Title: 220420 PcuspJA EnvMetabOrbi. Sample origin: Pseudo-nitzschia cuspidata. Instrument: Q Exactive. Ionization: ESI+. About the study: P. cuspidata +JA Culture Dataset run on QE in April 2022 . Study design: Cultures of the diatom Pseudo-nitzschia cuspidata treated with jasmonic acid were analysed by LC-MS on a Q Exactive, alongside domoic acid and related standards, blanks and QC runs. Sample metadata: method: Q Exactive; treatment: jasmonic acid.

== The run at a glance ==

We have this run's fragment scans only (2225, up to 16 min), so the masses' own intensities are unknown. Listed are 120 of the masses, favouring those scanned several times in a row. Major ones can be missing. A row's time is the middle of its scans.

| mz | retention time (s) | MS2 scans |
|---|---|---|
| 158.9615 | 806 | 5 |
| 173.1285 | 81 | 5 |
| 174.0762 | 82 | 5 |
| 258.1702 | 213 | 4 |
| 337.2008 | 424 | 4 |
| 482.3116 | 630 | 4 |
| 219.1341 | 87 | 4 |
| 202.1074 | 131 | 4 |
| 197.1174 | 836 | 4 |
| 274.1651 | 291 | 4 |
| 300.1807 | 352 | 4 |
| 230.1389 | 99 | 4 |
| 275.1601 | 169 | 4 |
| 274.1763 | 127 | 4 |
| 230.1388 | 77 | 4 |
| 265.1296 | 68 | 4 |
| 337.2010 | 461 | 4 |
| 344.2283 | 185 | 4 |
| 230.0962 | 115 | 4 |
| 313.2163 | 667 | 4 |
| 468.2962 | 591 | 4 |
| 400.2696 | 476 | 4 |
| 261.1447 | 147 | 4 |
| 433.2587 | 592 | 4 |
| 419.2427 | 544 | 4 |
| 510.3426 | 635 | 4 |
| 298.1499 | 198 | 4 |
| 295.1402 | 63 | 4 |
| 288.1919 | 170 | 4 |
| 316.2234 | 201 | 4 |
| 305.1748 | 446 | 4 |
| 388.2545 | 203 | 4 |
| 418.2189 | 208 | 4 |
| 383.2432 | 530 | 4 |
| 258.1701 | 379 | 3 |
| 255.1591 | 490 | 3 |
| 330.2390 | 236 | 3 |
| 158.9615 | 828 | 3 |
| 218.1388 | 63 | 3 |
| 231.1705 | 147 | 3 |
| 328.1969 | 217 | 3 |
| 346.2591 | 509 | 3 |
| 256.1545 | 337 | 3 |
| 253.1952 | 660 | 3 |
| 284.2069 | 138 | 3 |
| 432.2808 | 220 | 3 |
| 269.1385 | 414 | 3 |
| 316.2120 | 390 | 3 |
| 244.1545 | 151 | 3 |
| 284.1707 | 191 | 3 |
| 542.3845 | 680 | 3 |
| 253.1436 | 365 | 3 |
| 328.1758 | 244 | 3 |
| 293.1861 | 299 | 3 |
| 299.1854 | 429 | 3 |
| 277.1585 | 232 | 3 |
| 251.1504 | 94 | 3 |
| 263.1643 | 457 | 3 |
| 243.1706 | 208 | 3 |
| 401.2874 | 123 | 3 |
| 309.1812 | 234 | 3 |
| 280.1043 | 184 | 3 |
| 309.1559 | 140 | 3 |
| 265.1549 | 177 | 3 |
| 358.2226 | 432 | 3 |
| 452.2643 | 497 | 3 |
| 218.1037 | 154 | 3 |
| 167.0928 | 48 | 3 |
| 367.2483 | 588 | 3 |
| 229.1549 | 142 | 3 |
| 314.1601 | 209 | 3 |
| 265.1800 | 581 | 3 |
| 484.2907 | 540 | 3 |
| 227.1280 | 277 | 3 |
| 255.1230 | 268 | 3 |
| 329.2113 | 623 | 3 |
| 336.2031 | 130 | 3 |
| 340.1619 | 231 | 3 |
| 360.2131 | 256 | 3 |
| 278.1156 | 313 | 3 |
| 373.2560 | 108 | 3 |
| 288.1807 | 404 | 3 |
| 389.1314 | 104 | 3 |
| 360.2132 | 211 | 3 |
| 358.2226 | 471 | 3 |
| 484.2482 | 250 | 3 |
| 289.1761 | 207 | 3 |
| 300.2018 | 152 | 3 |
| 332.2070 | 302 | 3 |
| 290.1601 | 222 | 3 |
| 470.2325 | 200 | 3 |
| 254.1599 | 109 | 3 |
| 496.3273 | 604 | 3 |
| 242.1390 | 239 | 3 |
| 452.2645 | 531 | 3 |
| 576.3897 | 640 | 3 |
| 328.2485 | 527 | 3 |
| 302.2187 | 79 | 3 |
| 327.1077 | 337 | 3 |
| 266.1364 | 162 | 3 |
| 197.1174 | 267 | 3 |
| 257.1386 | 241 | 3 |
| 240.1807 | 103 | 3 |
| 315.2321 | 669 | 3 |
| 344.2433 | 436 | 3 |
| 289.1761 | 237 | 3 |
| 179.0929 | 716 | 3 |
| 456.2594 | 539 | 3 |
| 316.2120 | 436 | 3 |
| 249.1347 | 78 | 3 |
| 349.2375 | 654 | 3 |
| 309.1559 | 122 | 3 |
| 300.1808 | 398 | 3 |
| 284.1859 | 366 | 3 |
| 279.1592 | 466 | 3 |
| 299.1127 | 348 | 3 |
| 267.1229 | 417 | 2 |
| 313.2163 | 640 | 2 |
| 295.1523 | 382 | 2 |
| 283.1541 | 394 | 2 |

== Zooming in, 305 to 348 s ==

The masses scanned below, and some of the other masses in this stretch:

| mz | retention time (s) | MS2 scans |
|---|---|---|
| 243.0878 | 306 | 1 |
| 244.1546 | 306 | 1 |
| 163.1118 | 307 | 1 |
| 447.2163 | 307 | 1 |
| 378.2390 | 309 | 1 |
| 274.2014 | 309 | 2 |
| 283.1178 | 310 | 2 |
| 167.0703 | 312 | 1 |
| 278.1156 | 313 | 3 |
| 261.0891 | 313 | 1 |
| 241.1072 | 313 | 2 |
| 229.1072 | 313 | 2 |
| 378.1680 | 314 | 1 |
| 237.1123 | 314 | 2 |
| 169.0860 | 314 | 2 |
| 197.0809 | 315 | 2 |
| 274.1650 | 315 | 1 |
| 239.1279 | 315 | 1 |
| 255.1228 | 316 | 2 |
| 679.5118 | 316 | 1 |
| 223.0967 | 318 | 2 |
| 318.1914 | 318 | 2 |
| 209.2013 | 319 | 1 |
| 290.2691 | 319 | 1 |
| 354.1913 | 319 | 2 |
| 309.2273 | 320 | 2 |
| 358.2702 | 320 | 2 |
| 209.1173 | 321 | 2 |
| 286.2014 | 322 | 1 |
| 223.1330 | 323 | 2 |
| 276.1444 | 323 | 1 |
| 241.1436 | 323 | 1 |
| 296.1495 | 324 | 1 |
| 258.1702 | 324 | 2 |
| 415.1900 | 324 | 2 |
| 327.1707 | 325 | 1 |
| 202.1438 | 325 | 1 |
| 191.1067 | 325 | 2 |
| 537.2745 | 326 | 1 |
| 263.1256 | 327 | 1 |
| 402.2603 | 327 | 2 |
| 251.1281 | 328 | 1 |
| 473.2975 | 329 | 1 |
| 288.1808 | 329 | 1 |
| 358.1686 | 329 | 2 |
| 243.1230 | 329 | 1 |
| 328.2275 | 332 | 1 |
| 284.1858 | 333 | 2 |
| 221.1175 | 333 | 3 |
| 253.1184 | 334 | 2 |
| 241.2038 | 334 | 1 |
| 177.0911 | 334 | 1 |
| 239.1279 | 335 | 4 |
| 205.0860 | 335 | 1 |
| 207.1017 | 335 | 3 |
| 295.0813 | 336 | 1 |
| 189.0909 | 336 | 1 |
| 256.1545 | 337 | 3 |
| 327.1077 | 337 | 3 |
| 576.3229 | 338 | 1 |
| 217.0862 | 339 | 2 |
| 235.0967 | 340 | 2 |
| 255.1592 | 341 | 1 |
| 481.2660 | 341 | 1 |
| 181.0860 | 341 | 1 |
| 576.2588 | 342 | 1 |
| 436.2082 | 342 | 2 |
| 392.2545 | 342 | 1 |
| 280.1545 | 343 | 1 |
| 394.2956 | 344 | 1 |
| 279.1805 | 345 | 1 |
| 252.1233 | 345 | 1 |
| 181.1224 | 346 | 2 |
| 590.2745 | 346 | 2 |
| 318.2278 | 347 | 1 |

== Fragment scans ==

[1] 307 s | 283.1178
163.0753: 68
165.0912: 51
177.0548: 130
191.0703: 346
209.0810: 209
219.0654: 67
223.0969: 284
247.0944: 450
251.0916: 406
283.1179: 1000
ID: Ion C14H19O6+, likely [M+H]+ of C14H18O6; structure open. Estimated probability 0.93.
Annotated peaks:
  283.1179: C14H19O6+ (precursor)
  251.0916: C13H15O5+
  223.0969: C12H15O4+
  219.0654: C12H11O4+
  209.0810: C11H13O4+
  191.0703: C11H11O3+
  177.0548: C10H9O3+
  165.0912: C10H13O2+
  163.0753: C10H11O2+

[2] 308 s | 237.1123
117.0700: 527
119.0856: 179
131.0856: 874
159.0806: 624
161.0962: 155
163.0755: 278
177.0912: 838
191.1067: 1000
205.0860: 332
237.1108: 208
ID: Ion formula C13H17O4+; adduct and structure open. Estimated probability 1.00.
Annotated peaks:
  237.1108: C13H17O4+ (precursor)
  205.0860: C12H13O3+
  191.1067: C12H15O2+
  177.0912: C11H13O2+
  163.0755: C10H11O2+
  161.0962: C11H13O+
  159.0806: C11H11O+
  119.0856: C9H11+
  117.0700: C9H9+

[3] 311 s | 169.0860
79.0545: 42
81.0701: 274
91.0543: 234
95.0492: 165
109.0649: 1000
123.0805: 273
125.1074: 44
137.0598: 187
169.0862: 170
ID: Ion formula C9H13O3+; adduct and structure open. Estimated probability 1.00.
Annotated peaks:
  169.0862: C9H13O3+ (precursor)
  137.0598: C8H9O2+
  109.0649: C7H9O+
  95.0492: C6H7O+
  91.0543: C7H7+
  81.0701: C6H9+
  79.0545: C6H7+

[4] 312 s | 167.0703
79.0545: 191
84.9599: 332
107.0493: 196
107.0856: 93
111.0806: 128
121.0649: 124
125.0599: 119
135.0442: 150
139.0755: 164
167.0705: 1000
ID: Ion C9H11O3+, likely [M+H]+ of C9H10O3; structure open. Estimated probability 0.82.
Annotated peaks:
  167.0705: C9H11O3+ (precursor)
  139.0755: C8H11O2+
  135.0442: C8H7O2+
  125.0599: C7H9O2+
  121.0649: C8H9O+
  111.0806: C7H11O+
  107.0493: C7H7O+
  79.0545: C6H7+

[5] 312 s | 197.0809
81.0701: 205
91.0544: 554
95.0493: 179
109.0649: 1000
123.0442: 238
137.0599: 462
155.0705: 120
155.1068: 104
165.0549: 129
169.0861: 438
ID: Ion formula C10H13O4+; adduct and structure open. Estimated probability 1.00.
Annotated peaks:
  169.0861: C9H13O3+
  165.0549: C9H9O3+
  155.0705: C8H11O3+
  137.0599: C8H9O2+
  123.0442: C7H7O2+
  109.0649: C7H9O+
  95.0493: C6H7O+
  91.0544: C7H7+
  81.0701: C6H9+

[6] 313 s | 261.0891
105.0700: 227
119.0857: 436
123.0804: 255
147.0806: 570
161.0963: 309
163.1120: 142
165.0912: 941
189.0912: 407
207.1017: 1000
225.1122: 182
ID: Losses from the precursor: HCl to 225.1122, H3PO4 to 163.1120. Fragments with one fitting formula: 165.0912 C10H13O2+, 163.1120 C11H15O+, 119.0857 C9H11+, 105.0700 C8H9+. Tentative formulas, best first: C12H18ClO4+ 0.09. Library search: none.

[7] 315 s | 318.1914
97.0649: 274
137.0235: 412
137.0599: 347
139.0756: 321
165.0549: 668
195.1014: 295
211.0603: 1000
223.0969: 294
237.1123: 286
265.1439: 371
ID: Ion formula probably C15H28NO6+. The call may need more than this one scan. Estimated probability 0.62.
Annotated peaks:
  265.1439: C15H21O4+
  237.1123: C13H17O4+
  223.0969: C12H15O4+
  165.0549: C9H9O3+
  139.0756: C8H11O2+
  137.0599: C8H9O2+
  137.0235: C7H5O3+
  97.0649: C6H9O+

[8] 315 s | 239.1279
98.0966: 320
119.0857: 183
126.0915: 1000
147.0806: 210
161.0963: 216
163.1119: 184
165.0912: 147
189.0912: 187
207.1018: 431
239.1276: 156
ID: Ion formula C13H19O4+; adduct and structure open. Estimated probability 0.99.
Chance of each structure for C13H18O4 [M+H]+:
  COC(=O)CCCC=CCC1=CC(O)CC1=O, p=0.08
  COC(=O)CCC1(C)C2C=C(C(=O)O)CCC21, p=0.03
  something else, p=0.89
Annotated peaks:
  239.1276: C13H19O4+ (precursor)
  207.1018: C12H15O3+
  189.0912: C12H13O2+
  165.0912: C10H13O2+
  163.1119: C11H15O+
  161.0963: C11H13O+
  147.0806: C10H11O+
  119.0857: C9H11+

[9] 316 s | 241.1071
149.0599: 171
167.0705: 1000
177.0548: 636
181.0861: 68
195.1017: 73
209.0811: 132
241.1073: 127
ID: Ion formula C12H17O5+; adduct and structure open. Estimated probability 1.00.
Annotated peaks:
  241.1073: C12H17O5+ (precursor)
  209.0811: C11H13O4+
  195.1017: C11H15O3+
  181.0861: C10H13O3+
  177.0548: C10H9O3+
  167.0705: C9H11O3+
  149.0599: C9H9O2+

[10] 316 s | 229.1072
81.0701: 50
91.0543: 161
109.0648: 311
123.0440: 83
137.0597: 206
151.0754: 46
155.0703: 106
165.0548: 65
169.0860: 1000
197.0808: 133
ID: Level 3: related to the [M+H]+ ion of 1-(2-hydroxy-4,6-dimethoxyphenyl)-2-methoxyethan-1-one, COCC(=O)c1c(O)cc(OC)cc1OC, with +H2 (+2.0157 Da). 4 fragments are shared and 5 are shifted. Likely C11H16O5, observed as [M+H]+. Likely change: two more hydrogens (a reduced form). The scaffold is a hypothesis.
Annotated peaks:
  197.0808: C10H13O4+
  169.0860: C9H13O3+
  165.0548: C9H9O3+
  155.0703: C8H11O3+
  151.0754: C9H11O2+
  137.0597: C8H9O2+
  109.0648: C7H9O+
  91.0543: C7H7+
  81.0701: C6H9+

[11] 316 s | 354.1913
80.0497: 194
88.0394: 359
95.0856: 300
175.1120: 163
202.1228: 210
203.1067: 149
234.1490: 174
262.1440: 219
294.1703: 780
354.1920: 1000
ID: Ion C18H28NO6+, likely [M+H]+ of C18H27NO6; structure open. Estimated probability 0.97.
Chance of each structure for C18H27NO6 [M+H]+:
  COC(=O)CC1C(C(C)=CC=CC(C)C(=O)OC)CNC1C(=O)OC (in silico), p=0.14
  something else, p=0.86
Annotated peaks:
  354.1920: C18H28NO6+ (precursor)
  294.1703: C16H24NO4+
  262.1440: C15H20NO3+
  234.1490: C14H20NO2+
  203.1067: C13H15O2+
  202.1228: C13H16NO+
  175.1120: C12H15O+
  95.0856: C7H11+
  88.0394: C3H6NO2+
  80.0497: C5H6N+

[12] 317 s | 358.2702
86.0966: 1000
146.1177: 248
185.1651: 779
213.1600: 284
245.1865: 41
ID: Ion C18H36N3O4+, likely [M+H]+ of C18H35N3O4; structure open. Estimated probability 0.96.
Annotated peaks:
  245.1865: C12H25N2O3+
  213.1600: C11H21N2O2+
  185.1651: C10H21N2O+
  146.1177: C7H16NO2+
  86.0966: C5H12N+

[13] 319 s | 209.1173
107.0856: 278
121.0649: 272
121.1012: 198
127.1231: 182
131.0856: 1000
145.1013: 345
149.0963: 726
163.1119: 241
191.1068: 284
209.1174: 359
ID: Ion formula C12H17O3+; adduct and structure open. Estimated probability 1.00.
Annotated peaks:
  209.1174: C12H17O3+ (precursor)
  191.1068: C12H15O2+
  163.1119: C11H15O+
  149.0963: C10H13O+
  145.1013: C11H13+
  121.0649: C8H9O+
  107.0856: C8H11+

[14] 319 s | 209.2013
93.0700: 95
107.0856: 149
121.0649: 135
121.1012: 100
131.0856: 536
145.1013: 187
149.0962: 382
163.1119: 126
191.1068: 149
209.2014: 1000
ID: Ion formula probably C13H25N2+. The call may need more than this one scan. Much of the strong signal is not assigned to this ion.

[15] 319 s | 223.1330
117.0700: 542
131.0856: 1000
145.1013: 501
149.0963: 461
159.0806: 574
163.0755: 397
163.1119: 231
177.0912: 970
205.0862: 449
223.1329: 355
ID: Ion formula C13H19O3+; adduct and structure open. Estimated probability 1.00.
Annotated peaks:
  223.1329: C13H19O3+ (precursor)
  177.0912: C11H13O2+
  163.1119: C11H15O+
  163.0755: C10H11O2+
  159.0806: C11H11O+
  149.0963: C10H13O+
  145.1013: C11H13+
  117.0700: C9H9+

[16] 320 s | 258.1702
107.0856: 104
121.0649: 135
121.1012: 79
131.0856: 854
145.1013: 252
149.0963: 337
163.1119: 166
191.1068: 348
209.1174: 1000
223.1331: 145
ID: Ion formula C13H24NO4+; adduct and structure open. Estimated probability 1.00.
Annotated peaks:
  223.1331: C13H19O3+
  209.1174: C12H17O3+
  191.1068: C12H15O2+
  163.1119: C11H15O+
  149.0963: C10H13O+
  145.1013: C11H13+
  121.0649: C8H9O+
  107.0856: C8H11+

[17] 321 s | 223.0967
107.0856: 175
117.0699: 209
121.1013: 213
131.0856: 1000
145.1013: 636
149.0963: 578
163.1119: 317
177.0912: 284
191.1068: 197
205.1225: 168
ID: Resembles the [M+H]+ spectrum of 12-hydroxyjasmonic acid (O=C(O)CC1CCC(=O)C1CC=CCCO, m/z 227.1278); the precursor differs by -H4. 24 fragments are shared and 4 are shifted. So [M+H]+ of C12H14O4. The link is tentative.
Annotated peaks:
  149.0963: C10H13O+
  145.1013: C11H13+
  117.0699: C9H9+
  107.0856: C8H11+

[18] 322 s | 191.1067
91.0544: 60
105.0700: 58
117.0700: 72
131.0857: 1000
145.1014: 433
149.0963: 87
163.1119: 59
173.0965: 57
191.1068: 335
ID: Ion formula C12H15O2+; adduct and structure open. Estimated probability 1.00.
Annotated peaks:
  191.1068: C12H15O2+ (precursor)
  173.0965: C12H13O+
  163.1119: C11H15O+
  149.0963: C10H13O+
  145.1014: C11H13+
  117.0700: C9H9+
  105.0700: C8H9+
  91.0544: C7H7+

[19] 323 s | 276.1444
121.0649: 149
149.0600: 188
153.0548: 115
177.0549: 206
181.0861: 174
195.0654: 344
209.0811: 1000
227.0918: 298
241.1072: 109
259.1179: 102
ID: Ion C12H22NO6+, likely [M+NH4]+ of C12H18O6; structure open. Estimated probability 1.00.
Annotated peaks:
  259.1179: C12H19O6+
  241.1072: C12H17O5+
  227.0918: C11H15O5+
  209.0811: C11H13O4+
  195.0654: C10H11O4+
  181.0861: C10H13O3+
  177.0549: C10H9O3+
  149.0600: C9H9O2+
  121.0649: C8H9O+

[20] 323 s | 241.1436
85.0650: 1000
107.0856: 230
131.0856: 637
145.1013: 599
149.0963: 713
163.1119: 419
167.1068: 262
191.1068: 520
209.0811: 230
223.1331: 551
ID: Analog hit: 12-hydroxyjasmonic acid | O=C(O)CC1CCC(=O)C1CC=CCCO | [M+H]+ | delta +14.0157 | +CH2. (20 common, 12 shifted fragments) So [M+H]+ of C13H20O4. The formula is firmer than the structure.
Annotated peaks:
  223.1331: C13H19O3+
  191.1068: C12H15O2+
  167.1068: C10H15O2+
  163.1119: C11H15O+
  149.0963: C10H13O+
  145.1013: C11H13+
  107.0856: C8H11+
  85.0650: C5H9O+

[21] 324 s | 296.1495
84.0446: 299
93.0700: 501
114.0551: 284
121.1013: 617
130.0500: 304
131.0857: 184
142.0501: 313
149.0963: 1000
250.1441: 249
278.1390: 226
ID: Ion formula C15H22NO5+; adduct and structure open. Estimated probability 1.00.
Annotated peaks:
  278.1390: C15H20NO4+
  250.1441: C14H20NO3+
  149.0963: C10H13O+
  142.0501: C6H8NO3+
  130.0500: C5H8NO3+
  114.0551: C5H8NO2+
  93.0700: C7H9+
  84.0446: C4H6NO+

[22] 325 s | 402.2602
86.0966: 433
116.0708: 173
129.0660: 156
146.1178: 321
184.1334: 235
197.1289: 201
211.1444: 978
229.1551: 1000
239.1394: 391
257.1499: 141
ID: Ion C19H36N3O6+, likely [M+H]+ of C19H35N3O6; structure open. Estimated probability 0.98.
Annotated peaks:
  257.1499: C12H21N2O4+
  239.1394: C12H19N2O3+
  229.1551: C11H21N2O3+
  211.1444: C11H19N2O2+
  197.1289: C10H17N2O2+
  184.1334: C10H18NO2+
  146.1178: C7H16NO2+
  129.0660: C5H9N2O2+
  116.0708: C5H10NO2+
  86.0966: C5H12N+

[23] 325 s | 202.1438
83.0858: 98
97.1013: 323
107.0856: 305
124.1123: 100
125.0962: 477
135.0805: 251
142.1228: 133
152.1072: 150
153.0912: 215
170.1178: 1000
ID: Ion C10H20NO3+, likely [M+H]+ of C10H19NO3; structure open. Estimated probability 0.99.
Chance of each structure for C10H19NO3 [M+H]+:
  methyl 9-amino-9-oxononanoate, COC(=O)CCCCCCCC(N)=O, p=0.42
  10-amino-10-oxodecanoic acid, NC(=O)CCCCCCCCC(=O)O, p=0.03
  8-amino-3,6-dimethyl-8-oxooctanoic acid, CC(CCC(C)CC(=O)O)CC(N)=O, p=0.03
  something else, p=0.52
Annotated peaks:
  170.1178: C9H16NO2+
  153.0912: C9H13O2+
  152.1072: C9H14NO+
  142.1228: C8H16NO+
  135.0805: C9H11O+
  125.0962: C8H13O+
  124.1123: C8H14N+
  107.0856: C8H11+
  97.1013: C7H13+
  83.0858: C6H11+

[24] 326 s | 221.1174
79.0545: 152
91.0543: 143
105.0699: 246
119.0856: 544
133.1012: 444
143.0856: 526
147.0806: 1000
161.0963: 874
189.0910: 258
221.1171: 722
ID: Ion formula C13H17O3+; adduct and structure open. Estimated probability 1.00.
Annotated peaks:
  221.1171: C13H17O3+ (precursor)
  189.0910: C12H13O2+
  161.0963: C11H13O+
  147.0806: C10H11O+
  143.0856: C11H11+
  119.0856: C9H11+
  105.0699: C8H9+
  91.0543: C7H7+
  79.0545: C6H7+

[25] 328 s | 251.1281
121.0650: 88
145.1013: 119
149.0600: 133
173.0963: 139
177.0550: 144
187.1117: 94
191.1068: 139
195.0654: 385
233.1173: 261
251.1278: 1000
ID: Ion C14H19O4+, likely [M+H]+ of C14H18O4; structure open. Estimated probability 0.93.
Annotated peaks:
  251.1278: C14H19O4+ (precursor)
  233.1173: C14H17O3+
  195.0654: C10H11O4+
  191.1068: C12H15O2+
  187.1117: C13H15O+
  177.0550: C10H9O3+
  173.0963: C12H13O+
  149.0600: C9H9O2+
  145.1013: C11H13+
  121.0650: C8H9O+

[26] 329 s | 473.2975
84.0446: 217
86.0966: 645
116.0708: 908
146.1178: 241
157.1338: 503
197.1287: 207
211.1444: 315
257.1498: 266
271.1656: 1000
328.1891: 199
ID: Ion C22H41N4O7+, likely [M+H]+ of C22H40N4O7; structure open. Estimated probability 0.92.
Annotated peaks:
  328.1891: C17H28O6+•
  271.1656: C13H23N2O4+
  257.1498: C12H21N2O4+
  211.1444: C11H19N2O2+
  197.1287: C10H17N2O2+
  157.1338: C8H17N2O+
  146.1178: C7H16NO2+
  116.0708: C5H10NO2+
  86.0966: C5H12N+
  84.0446: C4H6NO+

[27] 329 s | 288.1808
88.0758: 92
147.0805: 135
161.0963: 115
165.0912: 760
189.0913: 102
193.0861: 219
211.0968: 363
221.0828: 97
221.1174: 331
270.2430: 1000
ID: Ion formula probably C14H26NO5+. This scan alone may not settle the call.

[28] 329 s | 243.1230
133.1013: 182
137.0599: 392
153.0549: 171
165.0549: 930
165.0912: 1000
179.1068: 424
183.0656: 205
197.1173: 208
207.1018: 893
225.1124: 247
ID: Ion C12H19O5+, likely [M+H]+ of C12H18O5; structure open. Estimated probability 0.84.
Annotated peaks:
  225.1124: C12H17O4+
  207.1018: C12H15O3+
  197.1173: C11H17O3+
  183.0656: C9H11O4+
  179.1068: C11H15O2+
  165.0912: C10H13O2+
  165.0549: C9H9O3+
  153.0549: C8H9O3+
  137.0599: C8H9O2+

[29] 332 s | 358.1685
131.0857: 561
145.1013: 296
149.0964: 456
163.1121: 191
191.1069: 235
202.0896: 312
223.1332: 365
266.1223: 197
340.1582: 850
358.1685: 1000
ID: Ion formula C17H28NO5S+; adduct and structure open. Estimated probability 0.98.
Annotated peaks:
  358.1685: C17H28NO5S+ (precursor)
  340.1582: C17H26NO4S+
  223.1332: C13H19O3+
  202.0896: C9H16NO2S+
  191.1069: C12H15O2+
  163.1121: C11H15O+
  149.0964: C10H13O+
  145.1013: C11H13+

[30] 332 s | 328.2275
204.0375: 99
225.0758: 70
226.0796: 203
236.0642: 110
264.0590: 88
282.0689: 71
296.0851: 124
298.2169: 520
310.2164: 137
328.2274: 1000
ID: Ion formula probably C21H30NO2+.

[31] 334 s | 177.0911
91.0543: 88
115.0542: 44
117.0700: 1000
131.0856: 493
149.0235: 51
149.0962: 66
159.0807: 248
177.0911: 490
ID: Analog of 7,8-dihydroxy-3,5,7-trimethyl-8H-isochromen-6-one (CC1=CC2=C(C)C(=O)C(C)(O)C(O)C2=CO1); mass difference -46.0055, -CH2O2. (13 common, 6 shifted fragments) So [M+H]+ of C11H12O2. The scaffold is a hypothesis.
Annotated peaks:
  177.0911: C11H13O2+ (precursor)
  159.0807: C11H11O+
  149.0962: C10H13O+
  117.0700: C9H9+
  115.0542: C9H7+
  91.0543: C7H7+

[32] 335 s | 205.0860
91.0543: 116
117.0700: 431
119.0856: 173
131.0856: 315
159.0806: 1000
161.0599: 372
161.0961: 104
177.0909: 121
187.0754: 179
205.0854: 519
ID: Ion formula C12H13O3+; adduct and structure open. Estimated probability 1.00.
Annotated peaks:
  205.0854: C12H13O3+ (precursor)
  187.0754: C12H11O2+
  177.0909: C11H13O2+
  161.0961: C11H13O+
  161.0599: C10H9O2+
  159.0806: C11H11O+
  119.0856: C9H11+
  117.0700: C9H9+
  91.0543: C7H7+

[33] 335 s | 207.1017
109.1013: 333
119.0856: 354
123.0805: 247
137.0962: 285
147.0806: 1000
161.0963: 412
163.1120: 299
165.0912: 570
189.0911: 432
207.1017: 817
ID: Ion formula C12H15O3+; adduct and structure open. Possibly formed in the source. Estimated probability 1.00.
Annotated peaks:
  207.1017: C12H15O3+ (precursor)
  189.0911: C12H13O2+
  165.0912: C10H13O2+
  163.1120: C11H15O+
  161.0963: C11H13O+
  147.0806: C10H11O+
  137.0962: C9H13O+
  119.0856: C9H11+
  109.1013: C8H13+

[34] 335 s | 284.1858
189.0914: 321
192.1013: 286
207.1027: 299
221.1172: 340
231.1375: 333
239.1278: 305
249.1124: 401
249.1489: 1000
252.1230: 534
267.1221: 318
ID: Ion formula C15H26NO4+; adduct and structure open. Estimated probability 0.91.
Annotated peaks:
  249.1489: C15H21O3+
  239.1278: C13H19O4+
  231.1375: C15H19O2+
  221.1172: C13H17O3+
  207.1027: C12H15O3+
  189.0914: C12H13O2+

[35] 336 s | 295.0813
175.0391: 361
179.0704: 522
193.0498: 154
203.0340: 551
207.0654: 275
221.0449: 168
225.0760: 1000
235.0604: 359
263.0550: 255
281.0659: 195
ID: Ion formula C14H15O7+; adduct and structure open. Estimated probability 0.95.
Annotated peaks:
  281.0659: C13H13O7+
  263.0550: C13H11O6+
  235.0604: C12H11O5+
  225.0760: C11H13O5+
  221.0449: C11H9O5+
  207.0654: C11H11O4+
  203.0340: C11H7O4+
  193.0498: C10H9O4+
  179.0704: C10H11O3+
  175.0391: C10H7O3+

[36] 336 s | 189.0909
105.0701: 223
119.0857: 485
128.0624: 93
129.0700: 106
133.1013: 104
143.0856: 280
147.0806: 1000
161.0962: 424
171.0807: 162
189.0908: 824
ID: Ion formula C12H13O2+; adduct and structure open. Estimated probability 0.99.
Annotated peaks:
  189.0908: C12H13O2+ (precursor)
  171.0807: C12H11O+
  161.0962: C11H13O+
  147.0806: C10H11O+
  143.0856: C11H11+
  129.0700: C10H9+
  119.0857: C9H11+
  105.0701: C8H9+

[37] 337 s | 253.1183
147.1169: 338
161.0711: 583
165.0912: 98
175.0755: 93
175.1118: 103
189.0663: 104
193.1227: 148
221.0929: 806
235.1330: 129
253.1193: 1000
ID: Ion C12H17N2O4+, likely [M+H]+ of C12H16N2O4; structure open. Estimated probability 0.95.
Annotated peaks:
  253.1193: C12H17N2O4+ (precursor)
  221.0929: C11H13N2O3+
  189.0663: C10H9N2O2+
  175.0755: C11H11O2+
  165.0912: C10H13O2+
  161.0711: C9H9N2O+
  147.1169: C11H15+

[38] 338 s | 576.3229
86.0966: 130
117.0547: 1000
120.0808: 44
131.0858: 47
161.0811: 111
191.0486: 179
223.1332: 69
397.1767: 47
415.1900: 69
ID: Ion formula probably C24H50NO14+. Estimated probability 0.63.
Chance of each structure for C24H46O14 [M+NH4]+:
  O=C(O)CCOCCOCCOCCOCCOCCOCCOCCOCCOCCOCCC(=O)O, p=0.45
  something else, p=0.55
Annotated peaks:
  223.1332: C13H19O3+
  161.0811: C7H13O4+
  117.0547: C5H9O3+

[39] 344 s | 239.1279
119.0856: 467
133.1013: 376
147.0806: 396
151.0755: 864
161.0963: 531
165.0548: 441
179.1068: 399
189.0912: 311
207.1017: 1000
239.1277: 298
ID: Ion formula C13H19O4+; adduct and structure open. Estimated probability 1.00.
Annotated peaks:
  239.1277: C13H19O4+ (precursor)
  207.1017: C12H15O3+
  189.0912: C12H13O2+
  179.1068: C11H15O2+
  165.0548: C9H9O3+
  161.0963: C11H13O+
  151.0755: C9H11O2+
  147.0806: C10H11O+
  119.0856: C9H11+

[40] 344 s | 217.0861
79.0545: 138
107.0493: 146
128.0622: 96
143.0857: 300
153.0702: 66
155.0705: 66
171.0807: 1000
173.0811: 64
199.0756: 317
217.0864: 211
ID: Ion formula C13H13O3+; adduct and structure open. Estimated probability 1.00.
Annotated peaks:
  217.0864: C13H13O3+ (precursor)
  199.0756: C13H11O2+
  171.0807: C12H11O+
  153.0702: C12H9+
  143.0857: C11H11+
  107.0493: C7H7O+
  79.0545: C6H7+

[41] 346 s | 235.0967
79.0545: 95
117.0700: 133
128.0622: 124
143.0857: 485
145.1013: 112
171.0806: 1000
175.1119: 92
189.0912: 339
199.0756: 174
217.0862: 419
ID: Ion formula C13H15O4+; adduct and structure open. Estimated probability 1.00.
Annotated peaks:
  217.0862: C13H13O3+
  199.0756: C13H11O2+
  189.0912: C12H13O2+
  171.0806: C12H11O+
  145.1013: C11H13+
  143.0857: C11H11+
  128.0622: C10H8+•
  117.0700: C9H9+
  79.0545: C6H7+

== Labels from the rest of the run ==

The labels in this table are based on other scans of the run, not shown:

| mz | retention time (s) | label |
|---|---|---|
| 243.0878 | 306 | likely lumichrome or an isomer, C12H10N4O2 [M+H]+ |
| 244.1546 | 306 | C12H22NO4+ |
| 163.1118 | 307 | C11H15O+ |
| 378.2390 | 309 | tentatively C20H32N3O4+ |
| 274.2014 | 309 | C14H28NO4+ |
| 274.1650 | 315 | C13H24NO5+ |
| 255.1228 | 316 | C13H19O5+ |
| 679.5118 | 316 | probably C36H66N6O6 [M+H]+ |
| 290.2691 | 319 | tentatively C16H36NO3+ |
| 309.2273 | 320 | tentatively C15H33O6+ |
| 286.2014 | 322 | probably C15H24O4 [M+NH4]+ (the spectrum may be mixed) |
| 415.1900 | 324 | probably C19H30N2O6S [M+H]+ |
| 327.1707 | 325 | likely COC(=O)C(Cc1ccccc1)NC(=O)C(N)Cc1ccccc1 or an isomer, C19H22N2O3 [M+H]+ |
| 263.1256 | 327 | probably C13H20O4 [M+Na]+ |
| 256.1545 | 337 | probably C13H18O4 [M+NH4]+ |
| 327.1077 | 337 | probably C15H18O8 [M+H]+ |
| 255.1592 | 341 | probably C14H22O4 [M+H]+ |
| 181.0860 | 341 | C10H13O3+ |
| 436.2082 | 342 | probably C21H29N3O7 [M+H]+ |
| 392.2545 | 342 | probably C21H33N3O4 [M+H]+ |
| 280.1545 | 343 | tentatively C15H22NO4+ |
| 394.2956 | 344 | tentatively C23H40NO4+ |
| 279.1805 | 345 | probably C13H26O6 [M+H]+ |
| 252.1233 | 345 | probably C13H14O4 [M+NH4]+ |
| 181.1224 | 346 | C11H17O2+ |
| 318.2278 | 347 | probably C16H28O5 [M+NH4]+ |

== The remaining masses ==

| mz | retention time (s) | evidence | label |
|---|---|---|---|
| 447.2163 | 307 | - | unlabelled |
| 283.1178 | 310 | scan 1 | probably C14H18O6 [M+H]+ |
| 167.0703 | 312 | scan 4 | probably C9H10O3 [M+H]+ |
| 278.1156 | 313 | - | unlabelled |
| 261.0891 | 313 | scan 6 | unlabelled |
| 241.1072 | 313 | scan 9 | C12H17O5+ |
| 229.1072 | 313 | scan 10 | probably C11H16O5 [M+H]+ |
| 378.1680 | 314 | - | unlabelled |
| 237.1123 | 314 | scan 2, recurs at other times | C13H17O4+ (perhaps background, or a peak's tail) |
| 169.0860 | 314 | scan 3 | C9H13O3+ |
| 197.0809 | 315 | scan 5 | C10H13O4+ |
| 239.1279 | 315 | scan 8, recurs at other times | C13H19O4+ (perhaps background, or a peak's tail) |
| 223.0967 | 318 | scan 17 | probably C12H14O4 [M+H]+ |
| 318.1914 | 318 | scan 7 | tentatively C15H28NO6+ |
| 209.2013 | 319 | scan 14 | tentatively C13H25N2+ (the spectrum may be mixed) |
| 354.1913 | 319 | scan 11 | probably C18H27NO6 [M+H]+ |
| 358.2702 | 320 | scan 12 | probably C18H35N3O4 [M+H]+ |
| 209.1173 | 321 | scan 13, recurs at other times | C12H17O3+ (perhaps background, or a peak's tail) |
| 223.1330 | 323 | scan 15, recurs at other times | C13H19O3+ (perhaps background, or a peak's tail) |
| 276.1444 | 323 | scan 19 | probably C12H18O6 [M+NH4]+ |
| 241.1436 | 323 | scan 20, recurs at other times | probably C13H20O4 [M+H]+ (perhaps background, or a peak's tail) |
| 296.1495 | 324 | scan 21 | C15H22NO5+ |
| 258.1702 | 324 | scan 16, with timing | probably [M+NH4]+ of the molecule that gives 263.1256 (C13H20O4) |
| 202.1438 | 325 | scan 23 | probably C10H19NO3 [M+H]+ |
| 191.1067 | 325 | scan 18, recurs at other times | C12H15O2+ (perhaps background, or a peak's tail) |
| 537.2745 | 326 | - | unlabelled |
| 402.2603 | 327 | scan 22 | probably C19H35N3O6 [M+H]+ |
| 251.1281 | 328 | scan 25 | probably C14H18O4 [M+H]+ |
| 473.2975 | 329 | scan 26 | probably C22H40N4O7 [M+H]+ |
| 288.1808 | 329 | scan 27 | tentatively C14H26NO5+ |
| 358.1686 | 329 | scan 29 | C17H28NO5S+ |
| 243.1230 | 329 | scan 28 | probably C12H18O5 [M+H]+ |
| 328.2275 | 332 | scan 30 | tentatively C21H30NO2+ |
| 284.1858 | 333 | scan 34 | C15H26NO4+ |
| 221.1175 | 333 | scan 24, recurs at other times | C13H17O3+ (perhaps background, or a peak's tail) |
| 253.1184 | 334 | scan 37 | probably C12H16N2O4 [M+H]+ |
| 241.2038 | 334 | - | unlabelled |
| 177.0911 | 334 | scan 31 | probably C11H12O2 [M+H]+ |
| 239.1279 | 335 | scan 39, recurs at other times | C13H19O4+ (perhaps background, or a peak's tail) |
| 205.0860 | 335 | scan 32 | C12H13O3+ |
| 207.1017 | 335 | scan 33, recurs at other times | C12H15O3+ (perhaps background, or a peak's tail) |
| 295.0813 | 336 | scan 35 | C14H15O7+ |
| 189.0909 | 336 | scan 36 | C12H13O2+ |
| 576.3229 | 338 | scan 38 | tentatively C24H50NO14+ |
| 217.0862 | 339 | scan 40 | C13H13O3+ |
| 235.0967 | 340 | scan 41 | C13H15O4+ |
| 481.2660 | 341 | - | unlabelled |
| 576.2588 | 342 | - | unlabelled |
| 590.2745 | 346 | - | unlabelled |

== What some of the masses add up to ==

- At 327 s, 2 masses probably come from one molecule, C13H20O4: 263.1256 [M+Na]+ and 258.1702 [M+NH4]+.